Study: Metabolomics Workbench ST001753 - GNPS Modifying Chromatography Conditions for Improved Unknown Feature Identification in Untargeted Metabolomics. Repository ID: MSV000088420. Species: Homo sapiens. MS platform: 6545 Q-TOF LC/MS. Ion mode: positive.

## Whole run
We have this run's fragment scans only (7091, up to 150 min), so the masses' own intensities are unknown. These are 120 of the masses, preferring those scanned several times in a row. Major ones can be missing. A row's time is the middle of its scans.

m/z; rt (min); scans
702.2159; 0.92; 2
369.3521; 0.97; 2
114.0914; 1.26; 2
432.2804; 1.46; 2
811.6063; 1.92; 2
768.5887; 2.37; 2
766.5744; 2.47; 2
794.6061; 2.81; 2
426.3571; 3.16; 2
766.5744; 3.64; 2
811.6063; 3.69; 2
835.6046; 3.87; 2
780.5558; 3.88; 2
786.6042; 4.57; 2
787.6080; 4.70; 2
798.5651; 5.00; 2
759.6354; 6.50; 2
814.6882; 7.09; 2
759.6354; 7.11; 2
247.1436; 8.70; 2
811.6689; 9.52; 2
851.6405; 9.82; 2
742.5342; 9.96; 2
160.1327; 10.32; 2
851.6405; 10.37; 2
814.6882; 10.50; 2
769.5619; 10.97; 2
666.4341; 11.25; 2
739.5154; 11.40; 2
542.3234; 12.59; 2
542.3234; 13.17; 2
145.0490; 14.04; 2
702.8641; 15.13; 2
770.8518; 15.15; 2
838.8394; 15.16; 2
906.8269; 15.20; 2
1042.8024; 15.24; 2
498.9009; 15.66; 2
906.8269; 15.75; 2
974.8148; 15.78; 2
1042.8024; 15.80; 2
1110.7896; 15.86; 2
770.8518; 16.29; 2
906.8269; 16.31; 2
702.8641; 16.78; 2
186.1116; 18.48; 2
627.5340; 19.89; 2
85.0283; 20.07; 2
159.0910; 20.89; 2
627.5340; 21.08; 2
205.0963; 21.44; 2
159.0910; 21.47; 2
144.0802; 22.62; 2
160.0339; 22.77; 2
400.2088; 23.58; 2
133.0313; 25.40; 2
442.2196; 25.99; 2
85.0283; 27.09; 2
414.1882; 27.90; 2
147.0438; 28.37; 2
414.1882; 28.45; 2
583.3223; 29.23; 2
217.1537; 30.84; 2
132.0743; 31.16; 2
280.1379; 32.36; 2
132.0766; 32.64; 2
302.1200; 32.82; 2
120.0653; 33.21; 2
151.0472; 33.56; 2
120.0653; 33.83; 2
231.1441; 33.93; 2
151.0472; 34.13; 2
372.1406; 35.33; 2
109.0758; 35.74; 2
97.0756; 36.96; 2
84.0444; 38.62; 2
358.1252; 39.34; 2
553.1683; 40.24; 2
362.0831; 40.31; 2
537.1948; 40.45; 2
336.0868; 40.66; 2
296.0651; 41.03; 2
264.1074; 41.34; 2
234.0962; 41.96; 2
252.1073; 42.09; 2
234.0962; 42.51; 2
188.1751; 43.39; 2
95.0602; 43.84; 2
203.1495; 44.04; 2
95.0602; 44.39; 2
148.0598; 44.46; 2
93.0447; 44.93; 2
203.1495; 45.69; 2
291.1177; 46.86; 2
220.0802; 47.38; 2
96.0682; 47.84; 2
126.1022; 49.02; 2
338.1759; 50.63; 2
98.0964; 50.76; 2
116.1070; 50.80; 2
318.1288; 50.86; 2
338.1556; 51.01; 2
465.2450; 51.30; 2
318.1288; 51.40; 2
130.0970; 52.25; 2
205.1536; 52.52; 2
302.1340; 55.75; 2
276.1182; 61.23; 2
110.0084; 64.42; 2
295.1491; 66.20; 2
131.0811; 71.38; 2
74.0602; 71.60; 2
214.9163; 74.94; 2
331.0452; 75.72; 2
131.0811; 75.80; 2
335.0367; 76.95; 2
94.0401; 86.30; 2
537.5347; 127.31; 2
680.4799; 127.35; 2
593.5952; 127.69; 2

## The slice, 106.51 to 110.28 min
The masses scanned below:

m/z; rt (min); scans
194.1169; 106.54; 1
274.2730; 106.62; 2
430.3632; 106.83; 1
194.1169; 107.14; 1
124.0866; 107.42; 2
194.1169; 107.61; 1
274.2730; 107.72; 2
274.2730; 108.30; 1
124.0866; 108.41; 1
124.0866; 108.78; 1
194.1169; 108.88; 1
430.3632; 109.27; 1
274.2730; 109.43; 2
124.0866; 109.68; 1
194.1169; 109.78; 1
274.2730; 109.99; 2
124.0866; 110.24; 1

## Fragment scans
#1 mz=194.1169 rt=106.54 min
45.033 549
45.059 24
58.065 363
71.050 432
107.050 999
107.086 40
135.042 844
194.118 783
The ion is C11H16NO2+. Confidence 1.00.
Annotated peaks:
  45.033 C2H5O+
  58.065 C3H8N+
  71.050 C4H7O+
  107.050 C7H7O+
  194.118 C11H16NO2+ precursor

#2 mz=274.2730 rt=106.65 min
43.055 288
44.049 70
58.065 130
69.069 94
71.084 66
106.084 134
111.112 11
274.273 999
Ion C16H36NO2+, likely [M+H]+ of C16H35NO2; structure open. Confidence 0.96.
Annotated peaks:
  43.055 C3H7+
  44.049 C2H6N+
  58.065 C3H8N+
  69.069 C5H9+
  274.273 C16H36NO2+ precursor
Possible structures for C16H35NO2 [M+H]+ (probability):
  0.35 Lauryldiethanolamine, CCCCCCCCCCCCN(CCO)CCO
  0.65 other

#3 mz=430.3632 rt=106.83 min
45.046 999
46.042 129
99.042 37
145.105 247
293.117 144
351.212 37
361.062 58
Tentative formulas, best first: C23H48N3O4+ 0.09. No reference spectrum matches.

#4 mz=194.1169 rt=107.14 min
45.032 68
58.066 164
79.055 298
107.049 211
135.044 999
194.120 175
Ion C11H16NO2+, likely [M+H]+ of C11H15NO2; structure open. Confidence 0.98.
Annotated peaks:
  58.066 C3H8N+
  79.055 C6H7+
  107.049 C7H7O+
  135.044 C8H7O2+
Possible structures for C11H15NO2 [M+H]+ (probability):
  0.36 Butyl 4-aminobenzoate, CCCCOC(=O)c1ccc(N)cc1
  0.64 other

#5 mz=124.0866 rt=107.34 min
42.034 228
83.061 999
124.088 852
The ion is C6H10N3+. Confidence 0.99.
Annotated peaks:
  42.034 C2H4N+
  83.061 C4H7N2+
  124.088 C6H10N3+ precursor

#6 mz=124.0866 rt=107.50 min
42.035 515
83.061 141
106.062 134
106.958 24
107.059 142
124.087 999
The ion is C6H10N3+. Confidence 1.00.
Annotated peaks:
  42.035 C2H4N+
  83.061 C4H7N2+
  107.059 C6H7N2+
  124.087 C6H10N3+ precursor

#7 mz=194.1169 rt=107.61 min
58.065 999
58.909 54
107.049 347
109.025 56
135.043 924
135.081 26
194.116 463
[M]+ of C11H16NO2; best candidate, uncertain: (4-carboxyphenyl)methyl-trimethylazanium, C[N+](C)(C)Cc1ccc(C(=O)O)cc1. Confidence 0.57.
Annotated peaks:
  58.065 C3H8N+
  107.049 C7H7O+
  135.043 C8H7O2+
  194.116 C11H16NO2+ precursor
Possible structures for C11H16NO2 [M]+ (probability):
  0.57 (4-carboxyphenyl)methyl-trimethylazanium, C[N+](C)(C)Cc1ccc(C(=O)O)cc1
  0.06 (3-carboxyphenyl)methyl-trimethylazanium, C[N+](C)(C)Cc1cccc(C(=O)O)c1
  0.37 other

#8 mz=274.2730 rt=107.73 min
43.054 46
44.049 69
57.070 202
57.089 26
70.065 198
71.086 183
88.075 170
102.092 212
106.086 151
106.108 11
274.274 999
The ion is C16H36NO2+. Confidence 0.99.
Annotated peaks:
  43.054 C3H7+
  57.070 C4H9+
  71.086 C5H11+
  274.274 C16H36NO2+ precursor

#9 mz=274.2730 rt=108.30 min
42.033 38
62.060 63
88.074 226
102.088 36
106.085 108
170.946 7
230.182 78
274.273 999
Tentatively Lauryldiethanolamine, CCCCCCCCCCCCN(CCO)CCO or a related isomer (C16H35NO2, [M+H]+). Confidence 0.69.
Annotated peaks:
  42.033 C2H4N+
  62.060 C2H8NO+
  88.074 C4H10NO+
  106.085 C4H12NO2+
  274.273 C16H36NO2+ precursor

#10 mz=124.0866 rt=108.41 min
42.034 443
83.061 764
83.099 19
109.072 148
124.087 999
The ion is C6H10N3+. Confidence 1.00. Class: Organonitrogen compounds.
Annotated peaks:
  42.034 C2H4N+
  83.061 C4H7N2+
  124.087 C6H10N3+ precursor

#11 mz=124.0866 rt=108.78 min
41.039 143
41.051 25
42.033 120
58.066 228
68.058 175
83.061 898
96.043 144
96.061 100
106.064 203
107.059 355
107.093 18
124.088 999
The ion is C6H10N3+. Confidence 1.00.
Annotated peaks:
  41.039 C3H5+
  42.033 C2H4N+
  58.066 C3H8N+
  83.061 C4H7N2+
  124.088 C6H10N3+ precursor

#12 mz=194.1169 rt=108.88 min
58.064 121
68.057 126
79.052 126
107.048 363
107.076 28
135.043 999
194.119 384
The ion is C11H16NO2+. Confidence 1.00.
Annotated peaks:
  58.064 C3H8N+
  107.048 C7H7O+
  135.043 C8H7O2+
  194.119 C11H16NO2+ precursor
Possible structures (probability):
  0.14 (4-carboxyphenyl)methyl-trimethylazanium, C[N+](C)(C)Cc1ccc(C(=O)O)cc1 as [M]+
  0.03 2-phenyl-2-(trimethylazaniumyl)acetate, C[N+](C)(C)C(C(=O)[O-])c1ccccc1 as [M+H]+
  0.03 C[N+](C)(C)CC(=O)c1ccc(O)cc1 as [M]+ (in silico)
  0.80 other

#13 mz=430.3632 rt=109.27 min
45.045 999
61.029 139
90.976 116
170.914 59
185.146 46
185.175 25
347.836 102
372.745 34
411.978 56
Fragments with one fitting formula: 61.029 C2H5O2+. Tentative formulas, best first: C23H48N3O4+ 0.11. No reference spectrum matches.

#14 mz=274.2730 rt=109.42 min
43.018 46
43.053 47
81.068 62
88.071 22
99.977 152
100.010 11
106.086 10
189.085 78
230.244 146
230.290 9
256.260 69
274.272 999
Ion formula probably C16H36NO2+.

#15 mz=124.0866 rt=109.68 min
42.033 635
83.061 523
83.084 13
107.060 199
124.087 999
The ion is C6H10N3+. Confidence 1.00.
Annotated peaks:
  42.033 C2H4N+
  83.061 C4H7N2+
  107.060 C6H7N2+
  124.087 C6H10N3+ precursor

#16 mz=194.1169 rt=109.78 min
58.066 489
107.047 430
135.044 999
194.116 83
[M]+ of C11H16NO2; best candidate, uncertain: (4-carboxyphenyl)methyl-trimethylazanium, C[N+](C)(C)Cc1ccc(C(=O)O)cc1. Confidence 0.58.
Annotated peaks:
  58.066 C3H8N+
  135.044 C8H7O2+
  194.116 C11H16NO2+ precursor
Possible structures for C11H16NO2 [M]+ (probability):
  0.58 (4-carboxyphenyl)methyl-trimethylazanium, C[N+](C)(C)Cc1ccc(C(=O)O)cc1
  0.06 (3-carboxyphenyl)methyl-trimethylazanium, C[N+](C)(C)Cc1cccc(C(=O)O)c1
  0.36 other

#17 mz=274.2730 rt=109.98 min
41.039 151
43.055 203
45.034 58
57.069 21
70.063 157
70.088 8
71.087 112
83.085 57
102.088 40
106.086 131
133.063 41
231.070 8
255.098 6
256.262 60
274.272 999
Ion C16H36NO2+, likely [M+H]+ of C16H35NO2; structure open. Confidence 0.88.
Annotated peaks:
  41.039 C3H5+
  43.055 C3H7+
  45.034 C2H5O+
  57.069 C4H9+
  71.087 C5H11+
  83.085 C6H11+
  106.086 C4H12NO2+
  256.262 C16H34NO+
  274.272 C16H36NO2+ precursor
Possible structures (probability):
  0.18 Lauryldiethanolamine, CCCCCCCCCCCCN(CCO)CCO as [M+H]+
  0.07 Palmitic acid, CCCCCCCCCCCCCCCC(=O)O as [M+NH4]+
  0.75 other

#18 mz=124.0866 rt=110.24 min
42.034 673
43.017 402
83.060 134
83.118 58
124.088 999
Ion C6H10N3+, likely [M+H]+ of C6H9N3; structure open. Confidence 0.96.
Annotated peaks:
  42.034 C2H4N+
  83.060 C4H7N2+
  124.088 C6H10N3+ precursor
Possible structures for C6H9N3 [M+H]+ (probability):
  0.32 3,3'-Iminobispropanenitrile, N#CCCNCCC#N
  0.18 2,4,6-trimethyl-1,3,5-triazine, Cc1nc(C)nc(C)n1
  0.07 Cyanomethine, Cc1cc(N)nc(C)n1
  0.43 other

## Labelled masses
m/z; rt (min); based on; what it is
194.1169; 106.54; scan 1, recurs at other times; C11H16NO2+ (perhaps background, or a peak's tail)
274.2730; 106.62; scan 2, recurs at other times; probably C16H35NO2 [M+H]+ (perhaps background, or a peak's tail)
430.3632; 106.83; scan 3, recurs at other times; unknown (perhaps background, or a peak's tail)
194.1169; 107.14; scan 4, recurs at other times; probably C11H15NO2 [M+H]+ (perhaps background, or a peak's tail)
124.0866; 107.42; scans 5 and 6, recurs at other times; C6H10N3+ (perhaps background, or a peak's tail)
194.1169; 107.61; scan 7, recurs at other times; tentatively (4-carboxyphenyl)methyl-trimethylazanium, C11H16NO2 [M]+, usually a lab contaminant (perhaps background, or a peak's tail)
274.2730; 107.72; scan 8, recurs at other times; C16H36NO2+ (perhaps background, or a peak's tail)
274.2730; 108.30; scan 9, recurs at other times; tentatively Lauryldiethanolamine or an isomer, C16H35NO2 [M+H]+, usually a lab contaminant (perhaps background, or a peak's tail)
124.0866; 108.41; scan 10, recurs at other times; C6H10N3+ (perhaps background, or a peak's tail)
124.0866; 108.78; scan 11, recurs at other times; C6H10N3+ (perhaps background, or a peak's tail)
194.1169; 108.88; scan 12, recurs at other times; C11H16NO2+ (perhaps background, or a peak's tail)
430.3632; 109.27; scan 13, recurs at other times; unknown (perhaps background, or a peak's tail)
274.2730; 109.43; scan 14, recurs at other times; tentatively C16H36NO2+ (perhaps background, or a peak's tail)
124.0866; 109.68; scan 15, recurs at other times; C6H10N3+ (perhaps background, or a peak's tail)
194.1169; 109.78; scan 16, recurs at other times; tentatively (4-carboxyphenyl)methyl-trimethylazanium, C11H16NO2 [M]+, usually a lab contaminant (perhaps background, or a peak's tail)
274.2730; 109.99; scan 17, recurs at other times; probably C16H35NO2 [M+H]+ (perhaps background, or a peak's tail)
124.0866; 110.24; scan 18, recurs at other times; probably C6H9N3 [M+H]+ (perhaps background, or a peak's tail)